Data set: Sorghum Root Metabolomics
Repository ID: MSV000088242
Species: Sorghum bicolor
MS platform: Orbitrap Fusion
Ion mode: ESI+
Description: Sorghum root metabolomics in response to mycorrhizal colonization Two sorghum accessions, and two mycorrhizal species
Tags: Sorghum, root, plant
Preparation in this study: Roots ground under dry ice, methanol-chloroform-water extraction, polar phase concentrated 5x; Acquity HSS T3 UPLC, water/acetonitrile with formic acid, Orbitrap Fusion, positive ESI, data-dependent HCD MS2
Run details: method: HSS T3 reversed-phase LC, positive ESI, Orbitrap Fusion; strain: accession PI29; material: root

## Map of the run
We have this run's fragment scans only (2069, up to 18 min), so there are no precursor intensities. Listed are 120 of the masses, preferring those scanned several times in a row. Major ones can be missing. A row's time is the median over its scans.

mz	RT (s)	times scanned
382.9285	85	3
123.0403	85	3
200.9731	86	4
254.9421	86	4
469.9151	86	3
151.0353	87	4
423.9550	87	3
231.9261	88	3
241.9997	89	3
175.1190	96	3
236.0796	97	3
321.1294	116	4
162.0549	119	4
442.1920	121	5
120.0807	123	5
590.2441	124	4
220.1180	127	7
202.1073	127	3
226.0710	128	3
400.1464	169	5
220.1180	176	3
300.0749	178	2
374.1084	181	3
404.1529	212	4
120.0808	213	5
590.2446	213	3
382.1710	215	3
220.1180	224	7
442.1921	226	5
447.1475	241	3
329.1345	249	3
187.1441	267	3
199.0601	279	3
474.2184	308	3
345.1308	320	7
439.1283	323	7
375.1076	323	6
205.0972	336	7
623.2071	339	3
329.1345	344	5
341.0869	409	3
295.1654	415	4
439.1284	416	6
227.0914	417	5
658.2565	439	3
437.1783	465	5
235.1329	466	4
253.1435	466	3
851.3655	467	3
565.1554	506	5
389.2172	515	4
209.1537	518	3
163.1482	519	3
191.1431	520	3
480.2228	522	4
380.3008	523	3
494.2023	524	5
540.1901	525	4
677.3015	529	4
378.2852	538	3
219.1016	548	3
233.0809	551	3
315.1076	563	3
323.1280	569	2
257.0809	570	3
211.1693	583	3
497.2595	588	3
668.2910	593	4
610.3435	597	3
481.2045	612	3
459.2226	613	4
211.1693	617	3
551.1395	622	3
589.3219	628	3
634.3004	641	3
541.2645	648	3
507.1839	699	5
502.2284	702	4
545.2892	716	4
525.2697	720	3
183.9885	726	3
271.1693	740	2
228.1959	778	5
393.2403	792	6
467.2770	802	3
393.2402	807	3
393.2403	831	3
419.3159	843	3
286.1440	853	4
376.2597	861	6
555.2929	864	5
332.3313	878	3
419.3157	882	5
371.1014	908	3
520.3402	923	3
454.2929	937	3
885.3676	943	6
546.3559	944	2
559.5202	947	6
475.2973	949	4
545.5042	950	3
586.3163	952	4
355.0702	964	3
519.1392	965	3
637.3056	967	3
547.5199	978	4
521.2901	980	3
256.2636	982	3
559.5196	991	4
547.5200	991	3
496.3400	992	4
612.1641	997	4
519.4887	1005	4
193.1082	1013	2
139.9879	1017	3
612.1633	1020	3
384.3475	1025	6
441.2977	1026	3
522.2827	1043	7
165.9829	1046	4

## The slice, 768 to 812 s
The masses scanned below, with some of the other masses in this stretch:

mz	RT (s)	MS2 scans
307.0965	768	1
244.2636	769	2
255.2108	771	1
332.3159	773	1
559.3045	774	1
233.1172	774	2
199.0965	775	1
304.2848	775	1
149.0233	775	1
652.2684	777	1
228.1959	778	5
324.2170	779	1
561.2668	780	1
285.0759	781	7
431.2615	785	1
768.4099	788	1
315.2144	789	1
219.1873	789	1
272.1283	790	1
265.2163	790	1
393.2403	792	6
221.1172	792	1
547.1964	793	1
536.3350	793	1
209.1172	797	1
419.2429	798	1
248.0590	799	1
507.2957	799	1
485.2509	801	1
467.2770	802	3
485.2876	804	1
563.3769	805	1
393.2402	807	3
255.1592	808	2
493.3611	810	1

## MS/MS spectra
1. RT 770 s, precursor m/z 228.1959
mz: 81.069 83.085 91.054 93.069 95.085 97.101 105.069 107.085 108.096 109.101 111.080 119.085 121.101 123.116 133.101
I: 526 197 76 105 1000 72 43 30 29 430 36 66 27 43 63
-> The ion is C13H26NO2+. Confidence 1.00.
Peaks:
  81.069: C6H9+
  83.085: C6H11+
  91.054: C7H7+
  93.069: C7H9+
  95.085: C7H11+
  97.101: C7H13+
  105.069: C8H9+
  109.101: C8H13+
  119.085: C9H11+
  123.116: C9H15+
  133.101: C10H13+

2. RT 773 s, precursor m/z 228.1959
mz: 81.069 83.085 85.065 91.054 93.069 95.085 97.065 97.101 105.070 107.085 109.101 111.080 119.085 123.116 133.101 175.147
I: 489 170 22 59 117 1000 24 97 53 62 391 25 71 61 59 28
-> The ion is C13H26NO2+. Confidence 1.00.
Peaks:
  81.069: C6H9+
  83.085: C6H11+
  91.054: C7H7+
  93.069: C7H9+
  95.085: C7H11+
  97.101: C7H13+
  105.070: C8H9+
  107.085: C8H11+
  109.101: C8H13+
  119.085: C9H11+
  123.116: C9H15+
  133.101: C10H13+

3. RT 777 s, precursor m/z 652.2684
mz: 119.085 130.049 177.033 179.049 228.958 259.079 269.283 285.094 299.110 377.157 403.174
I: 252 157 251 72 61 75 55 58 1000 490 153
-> Low-mass fragments fit 130.049 C5H8NO3+, 119.085 C9H11+. No formula scored well. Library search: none.

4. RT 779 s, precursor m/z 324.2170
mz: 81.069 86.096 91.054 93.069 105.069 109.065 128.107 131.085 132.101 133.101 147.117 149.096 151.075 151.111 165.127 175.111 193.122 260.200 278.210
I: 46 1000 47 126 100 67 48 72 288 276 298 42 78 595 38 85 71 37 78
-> JA-L-Ile, C18H29NO4, [M+H]+, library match (level 2). SMILES CCC=CCC1C(=O)CCC1CC(=O)NC(C(=O)O)C(C)CC Stereochemistry is not determined.
Peaks:
  81.069: C6H9+
  86.096: C5H12N+
  91.054: C7H7+
  93.069: C7H9+
  105.069: C8H9+
  109.065: C7H9O+
  128.107: C7H14NO+
  131.085: C10H11+
  132.101: C6H14NO2+
  133.101: C10H13+
  147.117: C11H15+
  149.096: C10H13O+
  151.111: C10H15O+
  165.127: C11H17O+
  175.111: C12H15O+
  193.122: C12H17O2+
  260.200: C17H26NO+ (loss of CH2O2 + H2O)
  278.210: C17H28NO2+ (loss of CH2O2)

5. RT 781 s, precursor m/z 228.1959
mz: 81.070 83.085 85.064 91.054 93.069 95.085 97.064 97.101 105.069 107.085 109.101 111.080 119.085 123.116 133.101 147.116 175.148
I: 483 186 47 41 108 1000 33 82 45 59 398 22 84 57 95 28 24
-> The ion is C13H26NO2+. Confidence 1.00.
Peaks:
  81.070: C6H9+
  83.085: C6H11+
  85.064: C5H9O+
  91.054: C7H7+
  93.069: C7H9+
  95.085: C7H11+
  97.101: C7H13+
  105.069: C8H9+
  107.085: C8H11+
  109.101: C8H13+
  119.085: C9H11+
  123.116: C9H15+
  133.101: C10H13+

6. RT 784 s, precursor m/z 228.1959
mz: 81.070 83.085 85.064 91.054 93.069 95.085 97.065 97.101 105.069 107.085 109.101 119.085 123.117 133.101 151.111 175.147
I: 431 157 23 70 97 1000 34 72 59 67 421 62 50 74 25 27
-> The ion is C13H26NO2+. Confidence 1.00.
Peaks:
  81.070: C6H9+
  83.085: C6H11+
  91.054: C7H7+
  93.069: C7H9+
  95.085: C7H11+
  97.101: C7H13+
  105.069: C8H9+
  107.085: C8H11+
  109.101: C8H13+
  119.085: C9H11+
  123.117: C9H15+
  133.101: C10H13+

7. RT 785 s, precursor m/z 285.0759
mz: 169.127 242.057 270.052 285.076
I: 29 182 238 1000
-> The ion is C16H13O5+. Confidence 0.99.
Peaks:
  242.057: C14H10O4+•
  270.052: C15H10O5+•
  285.076: C16H13O5+ (precursor)
Structure candidates, most likely first:
  2-(3-hydroxy-4-methoxyphenyl)chromenylium-5,7-diol, COc1ccc(-c2ccc3c(O)cc(O)cc3[o+]2)cc1O as [M]+, p=0.13
  Genkwanin, COc1cc(O)c2c(=O)cc(-c3ccc(O)cc3)oc2c1 as [M+H]+, p=0.07
  Acacetin, COc1ccc(-c2cc(=O)c3c(O)cc(O)cc3o2)cc1 as [M+H]+, p=0.04
  not listed, p=0.76

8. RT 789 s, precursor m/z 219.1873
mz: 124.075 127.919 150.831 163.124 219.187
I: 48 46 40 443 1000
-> Tentative composition C12H28OP+. Confidence 0.89.
Peaks:
  163.124: C8H20OP+ (loss of C4H8)
  219.187: C12H28OP+ (precursor)
Structure candidates for C12H27OP [M+H]+, most likely first:
  Tributylphosphine oxide, CCCCP(=O)(CCCC)CCCC, p=0.37
  not listed, p=0.63

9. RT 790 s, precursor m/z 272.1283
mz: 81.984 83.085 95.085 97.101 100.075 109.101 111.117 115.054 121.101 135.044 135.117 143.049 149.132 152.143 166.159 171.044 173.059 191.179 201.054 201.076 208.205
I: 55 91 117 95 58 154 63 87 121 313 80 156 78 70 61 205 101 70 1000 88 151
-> The ion is C16H18NO3+. Confidence 1.00.
Peaks:
  83.085: C6H11+
  95.085: C7H11+
  97.101: C7H13+
  100.075: C5H10NO+
  109.101: C8H13+
  115.054: C9H7+
  121.101: C9H13+
  135.044: C8H7O2+
  135.117: C10H15+
  143.049: C10H7O+
  171.044: C11H7O2+
  173.059: C11H9O2+ (loss of C5H9NO)
  201.054: C12H9O3+ (loss of C4H9N)

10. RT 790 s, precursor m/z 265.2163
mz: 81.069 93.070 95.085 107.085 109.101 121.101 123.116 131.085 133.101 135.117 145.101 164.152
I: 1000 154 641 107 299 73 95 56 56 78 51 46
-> The ion is C17H29O2+. Confidence 1.00. Likely class: Fatty Acyls.
Peaks:
  81.069: C6H9+
  93.070: C7H9+
  95.085: C7H11+
  107.085: C8H11+
  109.101: C8H13+
  121.101: C9H13+
  123.116: C9H15+
  131.085: C10H11+
  133.101: C10H13+
  135.117: C10H15+
  145.101: C11H13+

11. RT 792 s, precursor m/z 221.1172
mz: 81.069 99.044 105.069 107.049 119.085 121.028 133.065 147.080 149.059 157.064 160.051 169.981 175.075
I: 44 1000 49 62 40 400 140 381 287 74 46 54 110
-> The ion is C13H17O3+. Confidence 1.00.
Peaks:
  81.069: C6H9+
  99.044: C5H7O2+
  105.069: C8H9+
  107.049: C7H7O+
  119.085: C9H11+
  121.028: C7H5O2+
  133.065: C9H9O+ (loss of C4H8O2)
  147.080: C10H11O+ (loss of C3H6O2)
  149.059: C9H9O2+ (loss of C4H8O)
  157.064: C11H9O+
  175.075: C11H11O2+ (loss of C2H6O)

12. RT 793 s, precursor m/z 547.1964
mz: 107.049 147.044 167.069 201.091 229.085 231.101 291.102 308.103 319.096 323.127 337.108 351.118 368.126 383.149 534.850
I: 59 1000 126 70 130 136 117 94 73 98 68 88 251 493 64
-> Ion C31H31O9+, likely [M+H]+ of C31H30O9; structure open. Confidence 0.73.
Peaks:
  107.049: C7H7O+
  147.044: C9H7O2+
  167.069: C9H11O3+
  201.091: C13H13O2+
  229.085: C14H13O3+
  231.101: C14H15O3+
  291.102: C19H15O3+
  319.096: C20H15O4+
  323.127: C20H19O4+
  383.149: C22H23O6+

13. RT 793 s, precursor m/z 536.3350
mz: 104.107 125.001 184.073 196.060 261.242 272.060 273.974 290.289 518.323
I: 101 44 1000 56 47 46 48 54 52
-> Tentatively the lipid LPC 18:2;O (C26H50NO8P, [M+H]+). Confidence 0.91.
Peaks:
  104.107: C5H14NO+
  184.073: C5H15NO4P+
  196.060: C9H10NO4+
  261.242: C15H33O3+
  518.323: C26H49NO7P+ (loss of H2O)

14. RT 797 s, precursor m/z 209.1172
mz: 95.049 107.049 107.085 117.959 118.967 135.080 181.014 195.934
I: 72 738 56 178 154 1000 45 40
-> The ion is C12H17O3+. Confidence 0.99.
Peaks:
  95.049: C6H7O+
  107.049: C7H7O+
  107.085: C8H11+
  135.080: C9H11O+ (loss of C3H6O2)

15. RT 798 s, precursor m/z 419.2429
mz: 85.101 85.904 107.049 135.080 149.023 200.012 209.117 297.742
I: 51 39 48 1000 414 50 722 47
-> [M+H]+ of C24H34O6, probably CC(C)OCC(O)COc1ccc(C(C)(C)c2ccc(OCC(O)CO)cc2)cc1. Confidence 0.70.
Peaks:
  85.101: C6H13+
  107.049: C7H7O+
  135.080: C9H11O+
  149.023: C8H5O3+
  209.117: C12H17O3+
Structure candidates for C24H34O6 [M+H]+, most likely first:
  CC(C)OCC(O)COc1ccc(C(C)(C)c2ccc(OCC(O)CO)cc2)cc1, p=0.70
  not listed, p=0.30

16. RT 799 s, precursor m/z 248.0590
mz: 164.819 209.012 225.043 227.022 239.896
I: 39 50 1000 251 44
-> Likely siloxane background ion. Confidence 0.95.

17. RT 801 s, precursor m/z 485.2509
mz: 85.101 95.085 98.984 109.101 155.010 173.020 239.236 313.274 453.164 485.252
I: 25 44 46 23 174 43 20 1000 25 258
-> Tentative composition C21H42O10P+.
Peaks:
  95.085: C7H11+
  98.984: H4O4P+
  155.010: C3H8O5P+
  173.020: C3H10O6P+
  313.274: C19H37O3+
  485.252: C21H42O10P+ (precursor)

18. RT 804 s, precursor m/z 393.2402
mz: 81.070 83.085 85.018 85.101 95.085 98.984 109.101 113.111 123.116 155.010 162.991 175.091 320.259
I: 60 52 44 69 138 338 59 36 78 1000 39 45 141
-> The ion is C19H38O6P+. Confidence 0.99.
Peaks:
  81.070: C6H9+
  83.085: C6H11+
  85.101: C6H13+
  95.085: C7H11+
  98.984: H4O4P+
  109.101: C8H13+
  123.116: C9H15+
  155.010: C3H8O5P+

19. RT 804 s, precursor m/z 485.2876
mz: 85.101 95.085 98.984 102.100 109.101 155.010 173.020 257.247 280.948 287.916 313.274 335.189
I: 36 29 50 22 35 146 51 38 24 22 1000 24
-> Level 3: C22H45O9P | [M+H]+ | LPG 16:0 or isomer.
Peaks:
  109.101: C8H13+
  155.010: C3H8O5P+
  173.020: C3H10O6P+
  257.247: C16H33O2+
  313.274: C19H37O3+

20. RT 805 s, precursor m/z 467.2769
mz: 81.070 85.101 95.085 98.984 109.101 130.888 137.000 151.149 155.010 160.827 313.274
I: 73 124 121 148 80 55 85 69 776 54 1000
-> The ion is C22H44O8P+. Confidence 0.95.
Peaks:
  81.070: C6H9+
  85.101: C6H13+
  95.085: C7H11+
  98.984: H4O4P+
  109.101: C8H13+
  137.000: C3H6O4P+
  155.010: C3H8O5P+

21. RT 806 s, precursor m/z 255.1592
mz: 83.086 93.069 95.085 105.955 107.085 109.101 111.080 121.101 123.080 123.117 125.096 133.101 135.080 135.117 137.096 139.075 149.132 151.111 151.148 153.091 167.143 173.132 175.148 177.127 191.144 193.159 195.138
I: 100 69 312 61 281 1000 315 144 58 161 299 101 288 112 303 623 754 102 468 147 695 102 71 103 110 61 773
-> The ion is C14H23O4+. Confidence 1.00.
Peaks:
  83.086: C6H11+
  93.069: C7H9+
  95.085: C7H11+
  107.085: C8H11+
  109.101: C8H13+
  111.080: C7H11O+
  121.101: C9H13+
  123.080: C8H11O+
  123.117: C9H15+
  125.096: C8H13O+
  133.101: C10H13+
  135.080: C9H11O+
  135.117: C10H15+
  137.096: C9H13O+
  139.075: C8H11O2+
  149.132: C11H17+
  151.111: C10H15O+
  151.148: C11H19+
  153.091: C9H13O2+
  167.143: C11H19O+ (loss of C3H4O3)
  173.132: C13H17+
  175.148: C13H19+ (loss of CH4O4)
  177.127: C12H17O+ (loss of C2H6O3)
  195.138: C12H19O2+ (loss of C2H4O2)

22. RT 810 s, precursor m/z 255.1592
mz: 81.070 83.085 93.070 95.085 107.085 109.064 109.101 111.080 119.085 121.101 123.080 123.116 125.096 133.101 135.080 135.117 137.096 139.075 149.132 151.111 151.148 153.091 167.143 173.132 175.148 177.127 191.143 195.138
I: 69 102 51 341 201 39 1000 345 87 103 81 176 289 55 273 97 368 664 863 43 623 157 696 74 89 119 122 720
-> The ion is C14H23O4+. Confidence 1.00.
Peaks:
  81.070: C6H9+
  83.085: C6H11+
  93.070: C7H9+
  95.085: C7H11+
  107.085: C8H11+
  109.101: C8H13+
  111.080: C7H11O+
  119.085: C9H11+
  121.101: C9H13+
  123.080: C8H11O+
  123.116: C9H15+
  125.096: C8H13O+
  133.101: C10H13+
  135.080: C9H11O+
  135.117: C10H15+
  137.096: C9H13O+
  139.075: C8H11O2+
  149.132: C11H17+
  151.111: C10H15O+
  151.148: C11H19+
  153.091: C9H13O2+
  167.143: C11H19O+ (loss of C3H4O3)
  173.132: C13H17+
  175.148: C13H19+ (loss of CH4O4)
  177.127: C12H17O+ (loss of C2H6O3)
  191.143: C13H19O+ (loss of CH2O2 + H2O)
  195.138: C12H19O2+ (loss of C2H4O2)

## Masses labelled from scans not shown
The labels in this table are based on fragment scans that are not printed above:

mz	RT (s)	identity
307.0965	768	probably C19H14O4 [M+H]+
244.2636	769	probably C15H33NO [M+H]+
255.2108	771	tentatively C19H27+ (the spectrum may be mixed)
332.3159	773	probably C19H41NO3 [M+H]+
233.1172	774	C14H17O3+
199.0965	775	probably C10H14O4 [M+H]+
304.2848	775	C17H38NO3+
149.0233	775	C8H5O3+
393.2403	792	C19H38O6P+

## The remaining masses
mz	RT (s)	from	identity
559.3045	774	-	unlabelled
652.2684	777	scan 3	unlabelled
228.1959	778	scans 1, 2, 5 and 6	C13H26NO2+
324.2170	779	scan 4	putatively JA-L-Ile or an isomer, C18H29NO4 [M+H]+
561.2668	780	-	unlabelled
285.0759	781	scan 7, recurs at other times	C16H13O5+ (perhaps background, or a peak's tail)
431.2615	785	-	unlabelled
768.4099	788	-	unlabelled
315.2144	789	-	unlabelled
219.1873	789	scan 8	tentatively C12H28OP+
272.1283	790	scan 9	C16H18NO3+
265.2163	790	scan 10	C17H29O2+
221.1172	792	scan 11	C13H17O3+
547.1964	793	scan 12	probably C31H30O9 [M+H]+
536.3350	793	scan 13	tentatively LPC 18:2;O, C26H50NO8P [M+H]+
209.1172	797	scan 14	C12H17O3+
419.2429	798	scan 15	likely CC(C)OCC(O)COc1ccc(C(C)(C)c2ccc(OCC(O)CO)cc2)cc1, C24H34O6 [M+H]+, usually a lab contaminant
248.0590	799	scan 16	probably a siloxane background ion
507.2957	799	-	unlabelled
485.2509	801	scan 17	tentatively C21H42O10P+
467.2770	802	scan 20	C22H44O8P+
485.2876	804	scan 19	tentatively LPG 16:0 or an isomer, C22H45O9P [M+H]+
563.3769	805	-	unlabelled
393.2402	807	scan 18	C19H38O6P+
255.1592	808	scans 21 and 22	C14H23O4+
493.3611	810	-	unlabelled